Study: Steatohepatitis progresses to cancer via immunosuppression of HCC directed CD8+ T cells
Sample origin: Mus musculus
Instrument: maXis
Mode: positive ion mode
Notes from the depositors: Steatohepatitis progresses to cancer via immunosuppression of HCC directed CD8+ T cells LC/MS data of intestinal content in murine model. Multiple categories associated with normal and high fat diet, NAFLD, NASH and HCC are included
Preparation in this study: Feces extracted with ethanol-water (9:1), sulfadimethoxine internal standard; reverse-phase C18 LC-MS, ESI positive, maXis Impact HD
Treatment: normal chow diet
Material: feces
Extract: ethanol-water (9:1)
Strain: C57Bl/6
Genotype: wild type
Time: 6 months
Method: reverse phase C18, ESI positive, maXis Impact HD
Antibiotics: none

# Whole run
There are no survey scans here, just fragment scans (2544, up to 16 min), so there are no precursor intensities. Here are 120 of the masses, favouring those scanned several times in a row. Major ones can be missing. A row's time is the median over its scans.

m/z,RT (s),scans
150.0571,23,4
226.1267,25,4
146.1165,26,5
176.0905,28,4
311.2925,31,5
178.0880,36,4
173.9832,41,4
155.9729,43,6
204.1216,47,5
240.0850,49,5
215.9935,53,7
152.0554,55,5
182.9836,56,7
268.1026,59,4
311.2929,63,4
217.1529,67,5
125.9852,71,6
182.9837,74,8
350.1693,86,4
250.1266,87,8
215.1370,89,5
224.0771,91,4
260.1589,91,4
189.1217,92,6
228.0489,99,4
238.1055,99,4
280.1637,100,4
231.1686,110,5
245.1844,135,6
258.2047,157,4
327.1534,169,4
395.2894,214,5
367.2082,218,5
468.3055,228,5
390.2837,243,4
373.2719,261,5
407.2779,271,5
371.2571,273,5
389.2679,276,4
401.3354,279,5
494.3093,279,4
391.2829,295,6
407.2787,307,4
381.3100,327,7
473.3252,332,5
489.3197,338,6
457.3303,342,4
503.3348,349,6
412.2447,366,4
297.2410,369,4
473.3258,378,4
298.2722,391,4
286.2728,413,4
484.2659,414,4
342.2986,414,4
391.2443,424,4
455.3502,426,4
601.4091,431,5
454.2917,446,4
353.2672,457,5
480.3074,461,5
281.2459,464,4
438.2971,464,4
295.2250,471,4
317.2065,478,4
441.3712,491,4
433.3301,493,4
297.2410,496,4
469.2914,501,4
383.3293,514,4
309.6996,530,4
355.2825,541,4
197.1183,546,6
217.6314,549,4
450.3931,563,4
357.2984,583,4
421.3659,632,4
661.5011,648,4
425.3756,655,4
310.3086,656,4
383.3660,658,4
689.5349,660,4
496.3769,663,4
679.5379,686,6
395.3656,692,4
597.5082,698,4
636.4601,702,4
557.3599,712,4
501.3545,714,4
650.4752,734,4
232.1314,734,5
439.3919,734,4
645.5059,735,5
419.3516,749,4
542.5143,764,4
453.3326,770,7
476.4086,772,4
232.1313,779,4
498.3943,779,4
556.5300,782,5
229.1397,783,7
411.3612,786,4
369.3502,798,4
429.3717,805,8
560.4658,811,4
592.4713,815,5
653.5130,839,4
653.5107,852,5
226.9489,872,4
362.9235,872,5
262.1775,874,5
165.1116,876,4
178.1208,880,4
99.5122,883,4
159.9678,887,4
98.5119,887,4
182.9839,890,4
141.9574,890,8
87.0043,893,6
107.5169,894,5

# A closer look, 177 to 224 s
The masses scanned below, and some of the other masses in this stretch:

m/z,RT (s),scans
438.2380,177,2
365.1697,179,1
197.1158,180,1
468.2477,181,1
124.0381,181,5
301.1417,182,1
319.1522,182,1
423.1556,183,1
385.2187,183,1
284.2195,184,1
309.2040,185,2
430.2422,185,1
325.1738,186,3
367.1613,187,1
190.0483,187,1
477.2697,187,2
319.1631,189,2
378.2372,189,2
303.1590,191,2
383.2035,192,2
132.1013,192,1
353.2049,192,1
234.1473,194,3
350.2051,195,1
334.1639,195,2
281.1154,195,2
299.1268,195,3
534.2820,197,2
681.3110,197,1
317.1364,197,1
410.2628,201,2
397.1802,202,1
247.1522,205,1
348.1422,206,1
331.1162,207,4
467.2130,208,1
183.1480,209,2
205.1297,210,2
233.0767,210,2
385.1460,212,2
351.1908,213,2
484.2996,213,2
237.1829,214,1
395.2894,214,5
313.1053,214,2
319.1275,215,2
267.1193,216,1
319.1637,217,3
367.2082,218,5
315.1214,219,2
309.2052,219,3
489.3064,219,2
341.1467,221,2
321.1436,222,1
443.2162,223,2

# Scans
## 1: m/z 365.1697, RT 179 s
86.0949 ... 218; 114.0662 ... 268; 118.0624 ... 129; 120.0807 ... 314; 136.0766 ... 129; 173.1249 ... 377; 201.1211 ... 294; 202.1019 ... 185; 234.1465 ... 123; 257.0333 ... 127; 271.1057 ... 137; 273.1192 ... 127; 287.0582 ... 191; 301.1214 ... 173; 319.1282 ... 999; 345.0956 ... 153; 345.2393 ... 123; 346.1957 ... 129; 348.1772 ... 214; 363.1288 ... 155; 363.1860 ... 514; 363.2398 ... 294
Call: Losses from the precursor: C2H6O to 319.1282. By mass alone: 120.0807 C8H10N+, 86.0949 C5H12N+. Possible markers: 120.0807 (phenylalanine immonium), 86.0949 (leucine or isoleucine immonium). No confident formula. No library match.

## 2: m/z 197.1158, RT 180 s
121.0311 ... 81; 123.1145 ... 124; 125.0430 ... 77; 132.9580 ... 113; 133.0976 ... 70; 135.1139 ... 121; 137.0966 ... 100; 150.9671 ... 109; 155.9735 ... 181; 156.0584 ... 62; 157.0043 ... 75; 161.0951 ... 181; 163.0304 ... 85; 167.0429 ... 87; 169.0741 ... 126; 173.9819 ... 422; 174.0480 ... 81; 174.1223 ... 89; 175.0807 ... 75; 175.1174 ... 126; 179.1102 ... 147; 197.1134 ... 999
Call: Losses from the precursor: 2 H2O to 161.0951, C2H2O3 to 123.1145. No confident formula. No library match.

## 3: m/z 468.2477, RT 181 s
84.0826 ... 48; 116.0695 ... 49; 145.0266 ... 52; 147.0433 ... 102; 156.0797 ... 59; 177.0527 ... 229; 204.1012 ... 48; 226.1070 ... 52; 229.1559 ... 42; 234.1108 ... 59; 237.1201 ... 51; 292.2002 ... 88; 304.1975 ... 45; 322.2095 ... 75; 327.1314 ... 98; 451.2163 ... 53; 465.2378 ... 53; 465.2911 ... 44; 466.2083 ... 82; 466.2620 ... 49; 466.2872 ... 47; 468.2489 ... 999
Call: [M+H]+ of C26H33N3O5; a weak lead is COc1cc(C=CC(=O)NCCCNCCCCNC(=O)C=Cc2ccc(O)cc2)ccc1O or something close to it.
Assigned peaks:
  116.0695 C5H10NO2+
  145.0266 C9H5O2+
  147.0433 C9H7O2+
  156.0797 C11H10N+
  177.0527 C10H9O3+
  204.1012 C12H14NO2+
  226.1070 C11H16NO4+
  234.1108 C13H16NO3+
  237.1201 C12H17N2O3+
  292.2002 C16H26N3O2+
  322.2095 C17H28N3O3+
  327.1314 C18H19N2O4+
  451.2163 C26H31N2O5+ (NH3 lost)
  468.2489 precursor
Ranked candidates for C26H33N3O5 [M+H]+:
  COc1cc(C=CC(=O)NCCCNCCCCNC(=O)C=Cc2ccc(O)cc2)ccc1O 8%
  COc1cc(C=CC(=O)NCCCCNCCCNC(=O)C=Cc2ccc(O)cc2)ccc1O 6%
  COc1cc(C=CC(=O)N(CCCN)CCCCNC(=O)C=Cc2ccc(O)cc2)ccc1O 6%
  COc1cc(C=CC(=O)NCCCCN(CCCN)C(=O)C=Cc2ccc(O)cc2)ccc1O 5%
  other 75%

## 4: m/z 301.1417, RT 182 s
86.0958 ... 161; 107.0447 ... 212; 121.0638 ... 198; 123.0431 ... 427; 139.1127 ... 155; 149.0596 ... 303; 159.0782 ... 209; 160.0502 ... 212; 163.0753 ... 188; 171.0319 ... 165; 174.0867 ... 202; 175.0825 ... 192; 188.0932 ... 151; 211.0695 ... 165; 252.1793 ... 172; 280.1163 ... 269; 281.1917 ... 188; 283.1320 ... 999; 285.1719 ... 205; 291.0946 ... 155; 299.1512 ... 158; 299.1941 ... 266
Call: Losses from the precursor: H2O to 283.1320. By mass alone: 86.0958 C5H12N+. Possible markers: 86.0958 (leucine or isoleucine immonium). No confident formula. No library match.

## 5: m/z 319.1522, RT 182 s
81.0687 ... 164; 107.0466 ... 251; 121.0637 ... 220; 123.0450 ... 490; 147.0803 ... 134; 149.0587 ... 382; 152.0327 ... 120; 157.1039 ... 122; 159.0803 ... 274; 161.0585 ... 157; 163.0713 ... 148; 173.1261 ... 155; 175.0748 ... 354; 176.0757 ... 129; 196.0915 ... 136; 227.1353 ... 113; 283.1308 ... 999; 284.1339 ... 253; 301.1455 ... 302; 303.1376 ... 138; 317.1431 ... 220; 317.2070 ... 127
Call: Likely formula C18H22O5 ([M+H]+, ion C18H23O5+).

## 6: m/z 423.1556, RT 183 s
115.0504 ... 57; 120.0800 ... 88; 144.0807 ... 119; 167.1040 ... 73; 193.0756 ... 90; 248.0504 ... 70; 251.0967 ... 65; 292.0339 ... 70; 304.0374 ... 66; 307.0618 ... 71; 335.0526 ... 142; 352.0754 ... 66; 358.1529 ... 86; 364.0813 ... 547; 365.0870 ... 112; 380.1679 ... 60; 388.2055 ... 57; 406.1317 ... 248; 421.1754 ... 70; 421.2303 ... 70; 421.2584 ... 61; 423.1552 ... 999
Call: Losses from the precursor: C3H9N to 364.0813. By mass alone: 144.0807 C10H10N+, 120.0800 C8H10N+. Possible markers: 120.0800 (phenylalanine immonium). No confident formula. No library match.

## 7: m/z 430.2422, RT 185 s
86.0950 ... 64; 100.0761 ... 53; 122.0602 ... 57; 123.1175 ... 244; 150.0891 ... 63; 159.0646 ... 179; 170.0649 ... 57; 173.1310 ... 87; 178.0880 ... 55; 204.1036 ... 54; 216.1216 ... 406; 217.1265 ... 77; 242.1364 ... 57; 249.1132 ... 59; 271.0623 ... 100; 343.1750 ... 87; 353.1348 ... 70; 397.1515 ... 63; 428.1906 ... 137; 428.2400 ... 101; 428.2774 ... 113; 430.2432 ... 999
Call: Ion formula C21H36NO8+; adduct and structure open. This scan alone may not settle the call.

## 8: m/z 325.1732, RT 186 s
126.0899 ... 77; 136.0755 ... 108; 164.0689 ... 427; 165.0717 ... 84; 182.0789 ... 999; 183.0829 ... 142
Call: Tentative composition C16H25N2O5+. Another ion of the same compound would help confirm this.
Assigned peaks:
  126.0899 C7H12NO+
  136.0755 C8H10NO+
  164.0689 C9H10NO2+
  182.0789 C9H12NO3+

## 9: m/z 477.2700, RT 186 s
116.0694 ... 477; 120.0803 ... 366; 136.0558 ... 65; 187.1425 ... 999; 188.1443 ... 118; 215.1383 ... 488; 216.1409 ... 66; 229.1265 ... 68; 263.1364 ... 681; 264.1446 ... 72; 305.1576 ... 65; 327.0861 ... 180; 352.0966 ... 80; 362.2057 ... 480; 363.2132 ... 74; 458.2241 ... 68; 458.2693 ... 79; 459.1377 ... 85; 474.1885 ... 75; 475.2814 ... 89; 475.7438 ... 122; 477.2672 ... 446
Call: Likely formula C24H36N4O6 ([M+H]+, ion C24H37N4O6+). Likely class: Polypeptides.
Assigned peaks:
  116.0694 C5H10NO2+
  120.0803 C8H10N+
  187.1425 C9H19N2O2+
  215.1383 C10H19N2O3+
  229.1265 C9H17N4O3+
  263.1364 C14H19N2O3+
  305.1576 C15H21N4O3+
  362.2057 C19H28N3O4+
  477.2672 precursor
Ranked candidates for C24H36N4O6 [M+H]+:
  CCC(C)C(NC(=O)C(N)C(C)O)C(=O)NC(Cc1ccccc1)C(=O)N1CCCC1C(=O)O (in silico) 11%
  CC(C)CC(NC(=O)C(N)C(C)O)C(=O)NC(Cc1ccccc1)C(=O)N1CCCC1C(=O)O (in silico) 6%
  other 83%

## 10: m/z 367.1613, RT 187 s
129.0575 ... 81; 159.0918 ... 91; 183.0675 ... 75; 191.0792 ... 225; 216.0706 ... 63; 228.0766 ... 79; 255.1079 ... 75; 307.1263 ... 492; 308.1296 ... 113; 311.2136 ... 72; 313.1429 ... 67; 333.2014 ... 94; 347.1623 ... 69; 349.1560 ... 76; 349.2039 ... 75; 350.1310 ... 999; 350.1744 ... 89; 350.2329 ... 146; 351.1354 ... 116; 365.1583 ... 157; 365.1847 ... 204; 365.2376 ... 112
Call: Ion formula C19H24N2NaO4+; adduct and structure open. Another ion of the same compound would help confirm this.

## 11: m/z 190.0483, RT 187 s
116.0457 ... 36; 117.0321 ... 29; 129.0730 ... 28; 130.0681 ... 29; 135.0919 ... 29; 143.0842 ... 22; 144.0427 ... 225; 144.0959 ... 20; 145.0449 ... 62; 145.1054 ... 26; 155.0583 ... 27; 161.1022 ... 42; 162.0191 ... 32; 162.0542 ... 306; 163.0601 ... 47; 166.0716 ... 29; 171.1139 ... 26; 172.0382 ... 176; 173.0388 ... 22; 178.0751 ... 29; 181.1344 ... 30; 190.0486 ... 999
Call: Likely formula C10H7NO3 ([M+H]+, ion C10H8NO3+).
Assigned peaks:
  117.0321 C8H5O+ (C2H3NO2 lost)
  144.0427 C9H6NO+ (CH2O2 lost)
  162.0542 C9H8NO2+ (CO lost)
  172.0382 C10H6NO2+ (H2O lost)
  190.0486 precursor
Ranked candidates for C10H7NO3 [M+H]+:
  Kynurenic acid, O=C(O)c1cc(=O)c2ccccc2[nH]1 20%
  other 80%

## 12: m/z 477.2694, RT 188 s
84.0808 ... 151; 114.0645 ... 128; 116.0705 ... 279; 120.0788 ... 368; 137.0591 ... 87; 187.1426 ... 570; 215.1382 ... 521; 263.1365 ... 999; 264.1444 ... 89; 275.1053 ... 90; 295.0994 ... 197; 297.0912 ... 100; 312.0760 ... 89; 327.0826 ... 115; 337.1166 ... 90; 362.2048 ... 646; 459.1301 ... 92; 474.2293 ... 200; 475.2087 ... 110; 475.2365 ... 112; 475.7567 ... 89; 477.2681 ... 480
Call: Tentative composition C24H37N4O6+.
Assigned peaks:
  84.0808 C5H10N+
  114.0645 C4H8N3O+
  116.0705 C5H10NO2+
  120.0788 C8H10N+
  137.0591 C8H9O2+
  187.1426 C9H19N2O2+
  215.1382 C10H19N2O3+
  263.1365 C14H19N2O3+
  297.0912 C12H15N3O6+•
  362.2048 C19H28N3O4+
  477.2681 precursor
Ranked candidates for C24H36N4O6 [M+H]+:
  CCC(C)C(NC(=O)C(N)C(C)O)C(=O)NC(Cc1ccccc1)C(=O)N1CCCC1C(=O)O (in silico) 5%
  CNCCCCC(NC(=O)C(C)O)C(=O)NC(Cc1ccccc1)C(=O)N1CCCC1C(=O)O (in silico) 4%
  CC(C)CC(NC(=O)C(N)C(C)O)C(=O)NC(Cc1ccccc1)C(=O)N1CCCC1C(=O)O (in silico) 3%
  other 88%

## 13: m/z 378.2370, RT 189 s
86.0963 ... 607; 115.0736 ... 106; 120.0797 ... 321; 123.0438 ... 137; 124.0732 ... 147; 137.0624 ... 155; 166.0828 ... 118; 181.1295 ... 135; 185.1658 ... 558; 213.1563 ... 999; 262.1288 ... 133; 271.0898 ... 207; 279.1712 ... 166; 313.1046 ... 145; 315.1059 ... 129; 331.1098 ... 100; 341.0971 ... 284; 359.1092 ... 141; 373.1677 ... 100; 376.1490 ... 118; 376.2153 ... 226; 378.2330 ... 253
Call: Likely formula C20H31N3O4 ([M+H]+, ion C20H32N3O4+).

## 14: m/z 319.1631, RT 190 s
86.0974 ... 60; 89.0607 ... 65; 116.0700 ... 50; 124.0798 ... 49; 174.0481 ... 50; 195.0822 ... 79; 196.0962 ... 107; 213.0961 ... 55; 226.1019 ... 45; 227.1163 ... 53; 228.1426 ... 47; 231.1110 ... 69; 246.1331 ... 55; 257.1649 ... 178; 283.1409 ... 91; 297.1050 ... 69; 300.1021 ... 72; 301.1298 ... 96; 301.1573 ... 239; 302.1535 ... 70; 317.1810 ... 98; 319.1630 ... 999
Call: Tentative composition C17H23N2O4+. This scan alone may not settle the call.

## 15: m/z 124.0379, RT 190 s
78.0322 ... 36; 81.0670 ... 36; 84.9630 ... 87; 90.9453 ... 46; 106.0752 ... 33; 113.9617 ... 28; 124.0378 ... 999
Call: Tentative composition C6H6NO2+. This scan alone may not settle the call.

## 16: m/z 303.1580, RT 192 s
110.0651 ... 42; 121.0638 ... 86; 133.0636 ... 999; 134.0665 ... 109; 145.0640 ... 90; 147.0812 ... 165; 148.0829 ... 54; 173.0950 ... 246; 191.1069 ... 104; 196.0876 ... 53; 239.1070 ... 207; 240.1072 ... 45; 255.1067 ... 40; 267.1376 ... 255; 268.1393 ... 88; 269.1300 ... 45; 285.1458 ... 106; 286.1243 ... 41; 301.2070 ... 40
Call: [M+H]+ of C18H22O4; best candidate, uncertain: Enterodiol, OCC(Cc1cccc(O)c1)C(CO)Cc1cccc(O)c1. Likely class: Dibenzylbutane lignans.
Assigned peaks:
  121.0638 C8H9O+
  133.0636 C9H9O+
  145.0640 C10H9O+
  173.0950 C12H13O+
  267.1376 C18H19O2+ (2 H2O lost)
  285.1458 C18H21O3+ (H2O lost)
Ranked candidates for C18H22O4 [M+H]+:
  Enterodiol, OCC(Cc1cccc(O)c1)C(CO)Cc1cccc(O)c1 51%
  other 49%

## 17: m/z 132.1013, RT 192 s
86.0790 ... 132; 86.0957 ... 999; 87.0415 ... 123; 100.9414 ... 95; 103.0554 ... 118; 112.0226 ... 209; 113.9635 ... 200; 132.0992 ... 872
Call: Losses from the precursor: CH2O2 to 86.0957. By mass alone: 86.0957 C5H12N+. Possible markers: 86.0957 (leucine or isoleucine immonium). Ranked ion formulas (unconfirmed): C6H14NO2+, score 0.15. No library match.

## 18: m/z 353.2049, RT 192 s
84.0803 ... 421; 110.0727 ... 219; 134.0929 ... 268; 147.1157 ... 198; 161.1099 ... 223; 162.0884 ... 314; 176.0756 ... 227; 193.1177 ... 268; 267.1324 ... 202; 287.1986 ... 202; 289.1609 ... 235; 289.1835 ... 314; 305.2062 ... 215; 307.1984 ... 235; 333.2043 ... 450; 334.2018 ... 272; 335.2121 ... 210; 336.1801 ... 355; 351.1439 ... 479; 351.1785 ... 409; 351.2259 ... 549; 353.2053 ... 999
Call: Losses from the precursor: CH2O2 to 307.1984. By mass alone: 147.1157 C11H15+, 84.0803 C5H10N+. Possible markers: 84.0803 (lysine or pipecolate immonium). No confident formula. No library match.

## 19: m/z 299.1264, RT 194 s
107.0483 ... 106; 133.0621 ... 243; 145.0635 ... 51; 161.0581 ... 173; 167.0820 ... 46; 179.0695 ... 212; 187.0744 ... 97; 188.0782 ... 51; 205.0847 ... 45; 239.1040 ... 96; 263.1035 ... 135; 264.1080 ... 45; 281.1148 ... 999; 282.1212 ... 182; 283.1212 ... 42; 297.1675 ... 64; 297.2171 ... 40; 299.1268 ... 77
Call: C18H18O4, [M+H]+: Enterolactone or an isomer (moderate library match). O=C1OCC(Cc2cccc(O)c2)C1Cc1cccc(O)c1. (Furanoid lignans).
Assigned peaks:
  107.0483 C7H7O+
  145.0635 C10H9O+
  161.0581 C10H9O2+
  179.0695 C10H11O3+
  187.0744 C12H11O2+
  205.0847 C12H13O3+ (C6H6O lost)
  239.1040 C16H15O2+ (C2H4O2 lost)
  263.1035 C18H15O2+ (2 H2O lost)
  281.1148 C18H17O3+ (H2O lost)
  299.1268 precursor

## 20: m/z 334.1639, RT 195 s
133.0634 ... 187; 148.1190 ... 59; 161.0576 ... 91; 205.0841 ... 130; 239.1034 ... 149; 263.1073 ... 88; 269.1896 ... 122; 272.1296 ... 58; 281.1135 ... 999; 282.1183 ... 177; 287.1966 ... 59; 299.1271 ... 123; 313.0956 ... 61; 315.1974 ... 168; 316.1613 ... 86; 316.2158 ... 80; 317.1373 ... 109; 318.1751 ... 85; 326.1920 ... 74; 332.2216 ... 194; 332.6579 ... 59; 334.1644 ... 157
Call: Ion formula C18H24NO5+; adduct and structure open.
Assigned peaks:
  133.0634 C9H9O+
  161.0576 C10H9O2+
  205.0841 C12H13O3+
  239.1034 C16H15O2+
  281.1135 C18H17O3+ (2 H2O + NH3 lost)
  299.1271 C18H19O4+ (H2O + NH3 lost)
  317.1373 C18H21O5+ (NH3 lost)
  334.1644 precursor

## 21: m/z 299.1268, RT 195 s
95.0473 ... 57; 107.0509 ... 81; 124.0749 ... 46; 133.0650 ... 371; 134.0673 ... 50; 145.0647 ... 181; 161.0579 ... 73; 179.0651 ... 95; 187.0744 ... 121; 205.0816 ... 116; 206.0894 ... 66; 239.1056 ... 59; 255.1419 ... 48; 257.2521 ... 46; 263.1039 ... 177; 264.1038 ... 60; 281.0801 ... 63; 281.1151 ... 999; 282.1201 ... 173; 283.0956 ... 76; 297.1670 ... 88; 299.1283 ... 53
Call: Level 3: C18H18O4 | [M+H]+ | Enterolactone or isomer | c1(O)cccc(CC2C(=O)OCC2Cc2cccc(O)c2)c1. Belongs to Lignans, neolignans and related compounds / Furanoid lignans.
Assigned peaks:
  133.0650 C9H9O+
  145.0647 C10H9O+
  161.0579 C10H9O2+
  187.0744 C12H11O2+
  239.1056 C16H15O2+ (C2H4O2 lost)
  263.1039 C18H15O2+ (2 H2O lost)
  281.1151 C18H17O3+ (H2O lost)
  299.1283 precursor

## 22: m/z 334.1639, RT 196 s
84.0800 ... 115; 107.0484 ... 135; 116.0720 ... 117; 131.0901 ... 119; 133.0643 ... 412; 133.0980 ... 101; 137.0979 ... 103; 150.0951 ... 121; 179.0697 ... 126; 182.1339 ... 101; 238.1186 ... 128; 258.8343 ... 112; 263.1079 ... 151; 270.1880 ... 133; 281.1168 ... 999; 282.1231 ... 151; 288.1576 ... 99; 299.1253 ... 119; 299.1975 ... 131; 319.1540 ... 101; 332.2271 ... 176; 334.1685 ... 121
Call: Ion formula C18H24NO5+; adduct and structure open.
Assigned peaks:
  84.0800 C5H10N+
  107.0484 C7H7O+
  133.0643 C9H9O+
  179.0697 C10H11O3+
  238.1186 C13H18O4+•
  281.1168 C18H17O3+ (2 H2O + NH3 lost)
  282.1231 C18H18O3+•
  288.1576 C17H22NO3+ (CH2O2 lost)
  299.1253 C18H19O4+ (H2O + NH3 lost)

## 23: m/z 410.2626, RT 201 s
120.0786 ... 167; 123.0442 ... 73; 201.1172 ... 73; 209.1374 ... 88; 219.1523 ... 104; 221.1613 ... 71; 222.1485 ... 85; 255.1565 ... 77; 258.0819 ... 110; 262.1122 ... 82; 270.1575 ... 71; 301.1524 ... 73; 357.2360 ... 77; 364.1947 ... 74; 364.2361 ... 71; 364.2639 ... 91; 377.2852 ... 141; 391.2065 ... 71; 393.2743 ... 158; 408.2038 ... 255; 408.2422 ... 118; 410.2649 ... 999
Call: Tentative composition C21H36N3O5+. Another ion of the same compound would help confirm this.

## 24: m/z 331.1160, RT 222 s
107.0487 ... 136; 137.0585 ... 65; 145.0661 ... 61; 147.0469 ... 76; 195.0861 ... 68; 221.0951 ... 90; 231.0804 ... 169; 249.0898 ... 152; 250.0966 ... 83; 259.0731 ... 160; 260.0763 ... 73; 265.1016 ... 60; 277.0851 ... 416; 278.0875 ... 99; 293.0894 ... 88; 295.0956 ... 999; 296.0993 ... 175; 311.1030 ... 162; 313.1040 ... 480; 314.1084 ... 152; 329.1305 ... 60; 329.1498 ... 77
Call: Likely formula C18H18O6 ([M+H]+, ion C18H19O6+).
Assigned peaks:
  107.0487 C7H7O+
  137.0585 C8H9O2+
  221.0951 C16H13O+
  231.0804 C17H11O+
  249.0898 C17H13O2+
  259.0731 C18H11O2+
  277.0851 C18H13O3+ (3 H2O lost)
  295.0956 C18H15O4+ (2 H2O lost)
  313.1040 C18H17O5+ (H2O lost)

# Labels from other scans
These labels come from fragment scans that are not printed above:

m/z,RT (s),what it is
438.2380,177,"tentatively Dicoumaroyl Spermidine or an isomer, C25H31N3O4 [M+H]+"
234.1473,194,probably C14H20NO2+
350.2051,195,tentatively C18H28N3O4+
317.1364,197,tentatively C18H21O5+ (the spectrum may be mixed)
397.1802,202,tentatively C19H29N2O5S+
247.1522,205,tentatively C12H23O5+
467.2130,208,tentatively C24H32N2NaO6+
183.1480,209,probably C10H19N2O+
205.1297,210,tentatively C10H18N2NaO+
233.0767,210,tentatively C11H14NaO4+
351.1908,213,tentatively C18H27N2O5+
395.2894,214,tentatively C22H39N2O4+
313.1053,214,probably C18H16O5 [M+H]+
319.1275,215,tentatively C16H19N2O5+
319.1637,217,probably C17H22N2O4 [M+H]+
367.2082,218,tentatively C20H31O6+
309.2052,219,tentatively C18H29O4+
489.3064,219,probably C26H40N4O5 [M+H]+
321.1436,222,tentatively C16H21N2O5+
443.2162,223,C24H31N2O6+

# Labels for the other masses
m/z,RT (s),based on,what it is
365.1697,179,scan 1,not assigned
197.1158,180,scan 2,not assigned
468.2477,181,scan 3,"tentatively COc1cc(C=CC(=O)NCCCNCCCCNC(=O)C=Cc2ccc(O)cc2)ccc1O or an isomer, C26H33N3O5 [M+H]+"
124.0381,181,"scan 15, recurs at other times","tentatively C6H6NO2+ (perhaps background, or a peak's tail)"
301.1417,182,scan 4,not assigned
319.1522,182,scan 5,probably C18H22O5 [M+H]+
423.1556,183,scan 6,not assigned
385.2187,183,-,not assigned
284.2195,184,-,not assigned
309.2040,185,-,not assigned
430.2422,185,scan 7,probably C21H36NO8+
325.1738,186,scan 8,tentatively C16H25N2O5+
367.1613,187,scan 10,probably C19H24N2NaO4+
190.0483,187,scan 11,probably C10H7NO3 [M+H]+
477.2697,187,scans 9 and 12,probably C24H36N4O6 [M+H]+
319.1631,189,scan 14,tentatively C17H23N2O4+
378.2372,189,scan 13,probably C20H31N3O4 [M+H]+
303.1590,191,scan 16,"tentatively Enterodiol, C18H22O4 [M+H]+"
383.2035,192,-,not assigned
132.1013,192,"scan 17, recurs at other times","not assigned (perhaps background, or a peak's tail)"
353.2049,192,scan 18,not assigned
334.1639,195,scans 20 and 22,C18H24NO5+
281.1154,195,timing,probably [M+H-H2O]+ of the molecule that gives 299.1268 (tentatively Enterolactone or an isomer)
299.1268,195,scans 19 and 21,"tentatively Enterolactone or an isomer, C18H18O4 [M+H]+"
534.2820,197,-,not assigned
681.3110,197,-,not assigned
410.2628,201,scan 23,tentatively C21H36N3O5+
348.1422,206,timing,probably [M+NH4]+ of the molecule that gives 331.1162 (C18H18O6)
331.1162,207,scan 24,probably C18H18O6 [M+H]+
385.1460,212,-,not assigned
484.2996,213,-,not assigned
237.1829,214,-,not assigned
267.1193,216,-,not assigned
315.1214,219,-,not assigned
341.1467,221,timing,probably [M+Na]+ of the molecule that gives 319.1637 (C17H22N2O4)

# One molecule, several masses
- At 195 s, 2 masses probably come from one molecule, tentatively Enterolactone or an isomer (C18H18O4): 299.1268 [M+H]+ and 281.1154 [M+H-H2O]+.
- At 207 s, 2 masses probably come from one molecule, C18H18O6: 331.1162 [M+H]+ and 348.1422 [M+NH4]+.
- At 217 s, 2 masses probably come from one molecule, C17H22N2O4: 319.1637 [M+H]+ and 341.1467 [M+Na]+.